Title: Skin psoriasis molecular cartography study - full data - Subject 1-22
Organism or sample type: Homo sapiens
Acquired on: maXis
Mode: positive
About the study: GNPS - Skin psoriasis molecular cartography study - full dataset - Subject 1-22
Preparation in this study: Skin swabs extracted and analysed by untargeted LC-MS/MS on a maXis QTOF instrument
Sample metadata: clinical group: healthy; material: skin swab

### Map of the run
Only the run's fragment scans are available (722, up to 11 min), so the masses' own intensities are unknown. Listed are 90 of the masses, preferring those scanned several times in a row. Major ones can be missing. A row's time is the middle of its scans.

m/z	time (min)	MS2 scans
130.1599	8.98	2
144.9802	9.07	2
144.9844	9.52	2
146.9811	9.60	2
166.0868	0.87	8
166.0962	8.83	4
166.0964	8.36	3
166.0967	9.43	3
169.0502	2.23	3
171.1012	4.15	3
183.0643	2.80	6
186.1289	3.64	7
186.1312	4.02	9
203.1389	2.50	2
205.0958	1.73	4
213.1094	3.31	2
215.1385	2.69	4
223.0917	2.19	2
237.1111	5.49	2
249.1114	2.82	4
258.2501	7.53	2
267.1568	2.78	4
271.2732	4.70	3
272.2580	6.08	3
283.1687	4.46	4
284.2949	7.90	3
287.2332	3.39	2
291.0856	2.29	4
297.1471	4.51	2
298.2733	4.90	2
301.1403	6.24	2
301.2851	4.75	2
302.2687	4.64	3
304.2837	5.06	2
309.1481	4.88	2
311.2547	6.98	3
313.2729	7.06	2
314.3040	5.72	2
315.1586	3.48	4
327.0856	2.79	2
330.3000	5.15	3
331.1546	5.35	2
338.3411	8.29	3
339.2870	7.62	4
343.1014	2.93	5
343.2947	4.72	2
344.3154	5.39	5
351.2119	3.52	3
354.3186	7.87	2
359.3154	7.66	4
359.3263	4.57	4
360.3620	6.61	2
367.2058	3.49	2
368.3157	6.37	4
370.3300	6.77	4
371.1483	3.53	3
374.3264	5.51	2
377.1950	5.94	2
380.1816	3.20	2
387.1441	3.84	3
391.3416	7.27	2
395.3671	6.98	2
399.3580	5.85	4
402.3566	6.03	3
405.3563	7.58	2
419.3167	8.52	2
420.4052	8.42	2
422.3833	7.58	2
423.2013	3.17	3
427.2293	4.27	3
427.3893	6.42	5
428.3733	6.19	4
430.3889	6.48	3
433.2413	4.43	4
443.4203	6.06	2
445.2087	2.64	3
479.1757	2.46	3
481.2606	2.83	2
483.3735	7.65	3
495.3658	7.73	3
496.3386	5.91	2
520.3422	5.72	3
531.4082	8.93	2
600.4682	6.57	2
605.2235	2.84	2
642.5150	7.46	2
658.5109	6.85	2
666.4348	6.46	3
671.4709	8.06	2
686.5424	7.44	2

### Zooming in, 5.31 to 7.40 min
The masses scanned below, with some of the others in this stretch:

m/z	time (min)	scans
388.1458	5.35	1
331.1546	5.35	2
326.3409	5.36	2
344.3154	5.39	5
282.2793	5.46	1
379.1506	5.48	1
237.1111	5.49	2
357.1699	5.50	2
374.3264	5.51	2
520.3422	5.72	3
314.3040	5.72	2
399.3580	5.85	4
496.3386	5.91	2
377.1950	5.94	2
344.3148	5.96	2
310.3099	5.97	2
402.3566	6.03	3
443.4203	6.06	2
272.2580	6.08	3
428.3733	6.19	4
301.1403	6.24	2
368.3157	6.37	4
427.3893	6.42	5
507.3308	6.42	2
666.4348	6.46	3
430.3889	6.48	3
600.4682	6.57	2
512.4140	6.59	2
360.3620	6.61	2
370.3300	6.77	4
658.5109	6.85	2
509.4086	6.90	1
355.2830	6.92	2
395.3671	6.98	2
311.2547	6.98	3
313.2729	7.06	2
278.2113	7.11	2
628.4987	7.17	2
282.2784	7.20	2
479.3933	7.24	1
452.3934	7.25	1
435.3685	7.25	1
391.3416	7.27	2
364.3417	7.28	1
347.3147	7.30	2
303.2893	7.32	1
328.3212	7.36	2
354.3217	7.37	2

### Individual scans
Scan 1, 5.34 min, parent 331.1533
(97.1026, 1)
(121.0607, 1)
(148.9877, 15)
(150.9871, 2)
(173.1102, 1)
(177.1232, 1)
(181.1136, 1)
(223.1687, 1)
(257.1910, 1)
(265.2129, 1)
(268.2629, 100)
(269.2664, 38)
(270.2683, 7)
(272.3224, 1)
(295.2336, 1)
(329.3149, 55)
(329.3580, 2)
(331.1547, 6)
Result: Ion formula probably C14H28NaO5S+. This ion alone may not settle the call. Some main peaks are unassigned, so the spectrum may be mixed.

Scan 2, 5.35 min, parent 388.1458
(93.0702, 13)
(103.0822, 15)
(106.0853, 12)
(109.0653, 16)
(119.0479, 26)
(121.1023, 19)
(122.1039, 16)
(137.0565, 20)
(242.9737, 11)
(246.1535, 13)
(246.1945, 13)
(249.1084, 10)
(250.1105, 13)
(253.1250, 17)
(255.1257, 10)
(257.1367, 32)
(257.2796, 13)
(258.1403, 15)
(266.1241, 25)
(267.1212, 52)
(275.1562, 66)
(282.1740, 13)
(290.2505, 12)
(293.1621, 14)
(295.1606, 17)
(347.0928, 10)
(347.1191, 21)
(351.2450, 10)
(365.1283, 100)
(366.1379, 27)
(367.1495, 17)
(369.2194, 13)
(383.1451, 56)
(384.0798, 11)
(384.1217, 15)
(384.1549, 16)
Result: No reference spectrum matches. Formula: undetermined. By mass alone: 121.1023 C9H13+, 109.0653 C7H9O+, 106.0853 C4H12NO2+, 93.0702 C7H9+.

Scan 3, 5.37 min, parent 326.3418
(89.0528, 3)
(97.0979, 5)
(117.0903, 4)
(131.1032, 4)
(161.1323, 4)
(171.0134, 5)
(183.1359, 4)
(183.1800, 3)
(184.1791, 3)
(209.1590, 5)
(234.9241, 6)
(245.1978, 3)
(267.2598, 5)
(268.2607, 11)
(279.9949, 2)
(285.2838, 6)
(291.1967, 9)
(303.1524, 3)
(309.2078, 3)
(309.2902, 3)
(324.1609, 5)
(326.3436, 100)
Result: Ion formula probably C21H44NO+.

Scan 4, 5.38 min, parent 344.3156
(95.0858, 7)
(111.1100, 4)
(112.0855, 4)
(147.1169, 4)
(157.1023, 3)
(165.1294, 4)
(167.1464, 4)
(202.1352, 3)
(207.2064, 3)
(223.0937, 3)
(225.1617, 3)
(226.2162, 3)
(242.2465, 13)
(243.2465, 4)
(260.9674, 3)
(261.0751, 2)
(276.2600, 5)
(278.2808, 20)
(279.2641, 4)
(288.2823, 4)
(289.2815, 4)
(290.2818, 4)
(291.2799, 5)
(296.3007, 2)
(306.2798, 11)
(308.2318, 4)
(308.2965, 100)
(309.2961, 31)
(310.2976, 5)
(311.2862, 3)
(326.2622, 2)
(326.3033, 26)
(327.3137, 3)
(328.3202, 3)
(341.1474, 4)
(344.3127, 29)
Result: The ion is C20H42NO3+. This scan alone may not settle the call. Confidence 0.97.
Fragment ions: 95.0858: C7H11+ | 242.2465: C15H32NO+ (loss of C5H10O2) | 308.2965: C20H38NO+ (loss of 2 H2O) | 326.3033: C20H40NO2+ (loss of H2O) | 344.3127: C20H42NO3+ precursor

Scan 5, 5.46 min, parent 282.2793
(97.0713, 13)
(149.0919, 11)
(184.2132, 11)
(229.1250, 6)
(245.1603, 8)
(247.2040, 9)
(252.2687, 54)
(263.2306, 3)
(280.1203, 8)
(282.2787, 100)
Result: The ion is C18H36NO+.

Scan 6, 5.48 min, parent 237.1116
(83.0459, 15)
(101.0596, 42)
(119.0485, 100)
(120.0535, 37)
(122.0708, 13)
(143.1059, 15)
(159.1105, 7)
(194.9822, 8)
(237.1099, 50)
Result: C13H17O4+; most likely C13H16O4 as [M+H]+. No structure assigned. Confidence 0.74.
Fragment ions: 101.0596: C5H9O2+ (loss of C8H8O2) | 119.0485: C8H7O+ (loss of C5H10O3) | 237.1099: C13H17O4+ precursor

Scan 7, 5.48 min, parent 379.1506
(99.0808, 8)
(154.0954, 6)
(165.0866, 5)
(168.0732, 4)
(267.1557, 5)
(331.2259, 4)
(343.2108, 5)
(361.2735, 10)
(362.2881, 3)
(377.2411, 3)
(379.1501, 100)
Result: Ion formula probably C21H24NaO5+. This ion alone may not settle the call.

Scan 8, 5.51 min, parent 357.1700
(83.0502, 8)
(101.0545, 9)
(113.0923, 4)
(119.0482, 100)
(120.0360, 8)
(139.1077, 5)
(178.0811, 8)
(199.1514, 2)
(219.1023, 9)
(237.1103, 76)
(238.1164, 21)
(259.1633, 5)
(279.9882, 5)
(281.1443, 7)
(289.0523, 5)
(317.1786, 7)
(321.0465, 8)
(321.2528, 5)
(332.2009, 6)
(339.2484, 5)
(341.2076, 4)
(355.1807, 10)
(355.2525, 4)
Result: Ion formula probably C21H25O5+. This scan alone may not settle the call. Confidence 0.78.
Fragment ions: 83.0502: C5H7O+ | 119.0482: C8H7O+ | 219.1023: C13H15O3+ (loss of C8H10O2) | 237.1103: C13H17O4+ (loss of C8H8O)

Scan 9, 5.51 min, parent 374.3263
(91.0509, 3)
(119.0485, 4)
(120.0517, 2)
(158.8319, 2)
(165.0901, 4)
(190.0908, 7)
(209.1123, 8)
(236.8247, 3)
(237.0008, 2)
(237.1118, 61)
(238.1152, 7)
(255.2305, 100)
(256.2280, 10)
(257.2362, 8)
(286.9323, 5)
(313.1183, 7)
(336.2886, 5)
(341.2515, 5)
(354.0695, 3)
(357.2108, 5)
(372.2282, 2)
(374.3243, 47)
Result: Tentatively bis(2-hydroxyethyl)-methyl-(2-tetradecanoyloxyethyl)azanium, CCCCCCCCCCCCCC(=O)OCC[N+](C)(CCO)CCO or a related isomer (C21H44NO4, [M]+). Confidence 0.51.
Fragment ions: 255.2305: C16H31O2+ (loss of C5H13NO2) | 256.2280: C15H30NO2+ (loss of C6H14O2) | 374.3243: C21H44NO4+ precursor

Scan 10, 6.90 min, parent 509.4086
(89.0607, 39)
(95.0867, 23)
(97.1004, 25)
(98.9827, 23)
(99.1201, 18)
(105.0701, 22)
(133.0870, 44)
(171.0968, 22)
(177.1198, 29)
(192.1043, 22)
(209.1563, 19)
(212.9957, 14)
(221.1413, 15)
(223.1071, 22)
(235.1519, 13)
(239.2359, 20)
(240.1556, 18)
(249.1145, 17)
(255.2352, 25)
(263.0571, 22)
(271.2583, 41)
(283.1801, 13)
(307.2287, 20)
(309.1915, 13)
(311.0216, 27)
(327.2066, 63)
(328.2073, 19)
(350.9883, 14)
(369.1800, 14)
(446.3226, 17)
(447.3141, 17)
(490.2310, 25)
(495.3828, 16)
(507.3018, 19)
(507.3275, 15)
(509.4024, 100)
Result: Ion formula probably C27H57O8+. This scan alone may not settle the call. Some main peaks are unassigned, so the spectrum may be mixed.

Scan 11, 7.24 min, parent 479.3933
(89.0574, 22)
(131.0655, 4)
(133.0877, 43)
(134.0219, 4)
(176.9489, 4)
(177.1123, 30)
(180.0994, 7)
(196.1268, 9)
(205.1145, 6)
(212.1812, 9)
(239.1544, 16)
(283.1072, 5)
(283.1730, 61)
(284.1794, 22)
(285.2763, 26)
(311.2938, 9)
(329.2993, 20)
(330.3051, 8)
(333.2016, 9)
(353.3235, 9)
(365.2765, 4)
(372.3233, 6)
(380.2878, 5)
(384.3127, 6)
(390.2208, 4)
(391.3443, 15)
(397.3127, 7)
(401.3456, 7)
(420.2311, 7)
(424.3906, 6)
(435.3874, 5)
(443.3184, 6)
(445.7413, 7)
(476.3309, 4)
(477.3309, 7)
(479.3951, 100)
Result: C26H55O7+; most likely C26H54O7 as [M+H]+. No structure assigned.

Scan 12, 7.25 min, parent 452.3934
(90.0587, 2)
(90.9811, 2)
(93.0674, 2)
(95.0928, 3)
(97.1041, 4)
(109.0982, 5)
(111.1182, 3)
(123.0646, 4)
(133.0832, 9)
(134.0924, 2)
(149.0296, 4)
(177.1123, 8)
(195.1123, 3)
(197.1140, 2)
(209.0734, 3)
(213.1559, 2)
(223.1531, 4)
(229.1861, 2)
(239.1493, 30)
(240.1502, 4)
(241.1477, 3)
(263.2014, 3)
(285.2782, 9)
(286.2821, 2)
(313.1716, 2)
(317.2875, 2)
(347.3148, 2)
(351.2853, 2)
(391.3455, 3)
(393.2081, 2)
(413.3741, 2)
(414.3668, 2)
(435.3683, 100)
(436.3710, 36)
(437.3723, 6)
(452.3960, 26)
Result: Ion formula probably C24H54NO6+. This ion alone may not settle the call. Confidence 0.80.
Fragment ions: 239.1493: C10H23O6+ | 435.3683: C24H51O6+ (loss of NH3) | 452.3960: C24H54NO6+ precursor

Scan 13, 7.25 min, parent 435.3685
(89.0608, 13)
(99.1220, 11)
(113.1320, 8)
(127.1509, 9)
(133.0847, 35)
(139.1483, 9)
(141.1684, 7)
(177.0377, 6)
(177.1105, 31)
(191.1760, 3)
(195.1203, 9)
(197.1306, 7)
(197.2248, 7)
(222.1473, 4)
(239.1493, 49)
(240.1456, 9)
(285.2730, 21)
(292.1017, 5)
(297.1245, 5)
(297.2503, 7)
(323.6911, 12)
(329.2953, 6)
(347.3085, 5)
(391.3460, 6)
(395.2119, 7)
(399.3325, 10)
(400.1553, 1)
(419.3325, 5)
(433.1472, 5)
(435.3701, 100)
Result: C24H51O6+; most likely C24H50O6 as [M+H]+. No structure assigned.

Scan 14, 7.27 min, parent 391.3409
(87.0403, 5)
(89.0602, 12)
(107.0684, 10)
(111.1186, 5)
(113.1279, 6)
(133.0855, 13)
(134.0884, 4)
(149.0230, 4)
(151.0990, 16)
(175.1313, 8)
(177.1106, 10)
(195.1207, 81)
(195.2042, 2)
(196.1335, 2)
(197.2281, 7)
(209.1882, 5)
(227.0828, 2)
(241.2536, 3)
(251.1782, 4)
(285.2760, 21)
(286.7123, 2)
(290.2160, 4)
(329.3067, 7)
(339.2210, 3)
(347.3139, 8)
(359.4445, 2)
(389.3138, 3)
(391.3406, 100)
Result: Ion formula probably C22H47O5+. This scan alone may not settle the call.

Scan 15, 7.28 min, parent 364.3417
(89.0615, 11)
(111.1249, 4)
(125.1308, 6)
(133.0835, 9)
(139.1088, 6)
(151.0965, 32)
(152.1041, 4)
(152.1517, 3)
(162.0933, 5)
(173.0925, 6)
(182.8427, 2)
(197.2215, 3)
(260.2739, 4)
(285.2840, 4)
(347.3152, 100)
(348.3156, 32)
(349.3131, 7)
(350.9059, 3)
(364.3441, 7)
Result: C20H46NO4+; most likely C20H42O4 as [M+NH4]+. No structure assigned. This scan alone may not settle the call. Confidence 0.84.
Possible structures for C20H42O4 [M+NH4]+ (probability): 2-[2-(2-tetradecoxyethoxy)ethoxy]ethanol, CCCCCCCCCCCCCCOCCOCCOCCO (36%) | CC(C)CCCCCCCCCCCOCCOCCOCCO (in silico) (3%) | not listed (61%)
Fragment ions: 151.0965: C6H15O4+ | 347.3152: C20H43O4+ (loss of NH3) | 364.3441: C20H46NO4+ precursor

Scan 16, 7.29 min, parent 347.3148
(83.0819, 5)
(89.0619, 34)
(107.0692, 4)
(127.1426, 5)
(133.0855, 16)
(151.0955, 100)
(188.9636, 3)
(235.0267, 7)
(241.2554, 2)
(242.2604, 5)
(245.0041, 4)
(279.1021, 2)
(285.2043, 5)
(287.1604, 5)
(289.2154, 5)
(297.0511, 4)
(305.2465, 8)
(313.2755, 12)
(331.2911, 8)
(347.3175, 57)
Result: Elutes with scan 15, and together they fit one molecule, C20H42O4, as [M+NH4]+ there and [M+H]+ here. Tentatively 2-[2-(2-tetradecoxyethoxy)ethoxy]ethanol, CCCCCCCCCCCCCCOCCOCCOCCO or a related isomer (C20H42O4, [M+H]+). Confidence 0.58. Class: Organooxygen compounds. This scan alone may not settle the call.
Fragment ions: 151.0955: C6H15O4+ (loss of C14H28) | 313.2755: C19H37O3+ | 347.3175: C20H43O4+ precursor

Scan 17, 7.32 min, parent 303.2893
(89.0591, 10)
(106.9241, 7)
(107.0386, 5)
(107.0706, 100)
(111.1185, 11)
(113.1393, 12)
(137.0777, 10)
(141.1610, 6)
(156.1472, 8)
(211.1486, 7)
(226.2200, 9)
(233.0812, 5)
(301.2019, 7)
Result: Ion formula probably C18H39O3+. Confidence 0.81.
Possible structures for C18H38O3 [M+H]+ (probability): 2-(2-tetradecoxyethoxy)ethanol, CCCCCCCCCCCCCCOCCOCCO (12%) | 2-methoxy-3-tetradecoxypropan-1-ol, CCCCCCCCCCCCCCOCC(CO)OC (7%) | 2-(2-tetradecan-7-yloxyethoxy)ethanol, CCCCCCCC(CCCCCC)OCCOCCO (7%) | 2-[2-(8-ethyldodecan-6-yloxy)ethoxy]ethanol, CCCCCC(CC(CC)CCCC)OCCOCCO (4%) | 3-[2-(2-hexoxyethoxy)ethoxy]octane, CCCCCCOCCOCCOC(CC)CCCCC (4%) | not listed (66%)
Fragment ions: 107.0706: C4H11O3+ (loss of C14H28)

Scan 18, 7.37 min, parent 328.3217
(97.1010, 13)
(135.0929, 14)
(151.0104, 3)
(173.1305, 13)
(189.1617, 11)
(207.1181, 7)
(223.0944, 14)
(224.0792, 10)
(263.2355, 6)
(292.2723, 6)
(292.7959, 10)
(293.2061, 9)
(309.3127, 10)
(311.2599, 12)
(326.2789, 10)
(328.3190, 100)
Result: The ion is C20H42NO2+. This scan alone may not settle the call.

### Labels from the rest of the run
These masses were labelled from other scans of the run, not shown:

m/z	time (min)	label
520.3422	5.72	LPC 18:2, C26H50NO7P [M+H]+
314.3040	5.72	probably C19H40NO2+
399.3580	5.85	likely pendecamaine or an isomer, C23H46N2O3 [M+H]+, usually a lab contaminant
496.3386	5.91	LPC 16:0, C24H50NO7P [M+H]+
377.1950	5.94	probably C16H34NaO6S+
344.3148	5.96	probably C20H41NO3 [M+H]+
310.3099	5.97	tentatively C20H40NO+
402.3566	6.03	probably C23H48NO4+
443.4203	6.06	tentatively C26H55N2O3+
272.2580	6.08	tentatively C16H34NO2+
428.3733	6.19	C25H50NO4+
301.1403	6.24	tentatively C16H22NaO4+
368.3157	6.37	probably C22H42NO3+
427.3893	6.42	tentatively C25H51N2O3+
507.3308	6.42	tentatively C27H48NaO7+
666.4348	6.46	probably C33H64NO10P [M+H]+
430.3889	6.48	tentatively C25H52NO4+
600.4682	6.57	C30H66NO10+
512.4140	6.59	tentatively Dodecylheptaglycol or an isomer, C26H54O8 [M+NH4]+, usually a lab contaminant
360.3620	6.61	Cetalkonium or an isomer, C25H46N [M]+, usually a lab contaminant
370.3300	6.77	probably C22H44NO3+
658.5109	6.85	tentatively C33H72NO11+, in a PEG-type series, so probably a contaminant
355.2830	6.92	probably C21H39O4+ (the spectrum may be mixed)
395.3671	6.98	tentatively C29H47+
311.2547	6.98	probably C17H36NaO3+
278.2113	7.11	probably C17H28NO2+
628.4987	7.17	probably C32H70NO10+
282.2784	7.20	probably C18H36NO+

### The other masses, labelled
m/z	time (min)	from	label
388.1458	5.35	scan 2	unknown
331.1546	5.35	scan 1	tentatively C14H28NaO5S+ (the spectrum may be mixed)
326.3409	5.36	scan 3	tentatively C21H44NO+
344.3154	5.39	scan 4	probably C20H42NO3+
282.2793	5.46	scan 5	probably C18H36NO+
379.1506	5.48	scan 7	tentatively C21H24NaO5+
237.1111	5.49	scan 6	probably C13H16O4 [M+H]+
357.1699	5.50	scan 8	tentatively C21H25O5+
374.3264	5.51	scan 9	tentatively bis(2-hydroxyethyl)-methyl-(2-tetradecanoyloxyethyl)azanium or an isomer, C21H44NO4 [M]+, usually a lab contaminant
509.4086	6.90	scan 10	tentatively C27H57O8+ (the spectrum may be mixed)
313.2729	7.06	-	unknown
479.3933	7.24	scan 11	probably C26H54O7 [M+H]+, in a PEG-type series, so probably a contaminant
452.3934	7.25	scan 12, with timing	probably [M+NH4]+ of the molecule that gives 435.3685 (C24H50O6), in a PEG-type series, so probably a contaminant
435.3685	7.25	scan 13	probably C24H50O6 [M+H]+, in a PEG-type series, so probably a contaminant
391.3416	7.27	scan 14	tentatively C22H47O5+, in a PEG-type series, so probably a contaminant
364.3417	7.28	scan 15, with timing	probably [M+NH4]+ of the molecule that gives 347.3147 (tentatively 2-[2-(2-tetradecoxyethoxy)ethoxy]ethanol or an isomer), usually a lab contaminant
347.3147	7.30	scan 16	tentatively 2-[2-(2-tetradecoxyethoxy)ethoxy]ethanol or an isomer, C20H42O4 [M+H]+, usually a lab contaminant
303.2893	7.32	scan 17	tentatively C18H39O3+, in a PEG-type series, so probably a contaminant
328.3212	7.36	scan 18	probably C20H42NO2+
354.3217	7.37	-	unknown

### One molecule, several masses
- At 7.25 min, 2 masses probably come from one molecule, C24H50O6, in a PEG-type series, so probably a contaminant: 435.3685 [M+H]+ and 452.3934 [M+NH4]+.
- At 7.30 min, 2 masses probably come from one molecule, tentatively 2-[2-(2-tetradecoxyethoxy)ethoxy]ethanol or an isomer (C20H42O4), usually a lab contaminant: 347.3147 [M+H]+ and 364.3417 [M+NH4]+.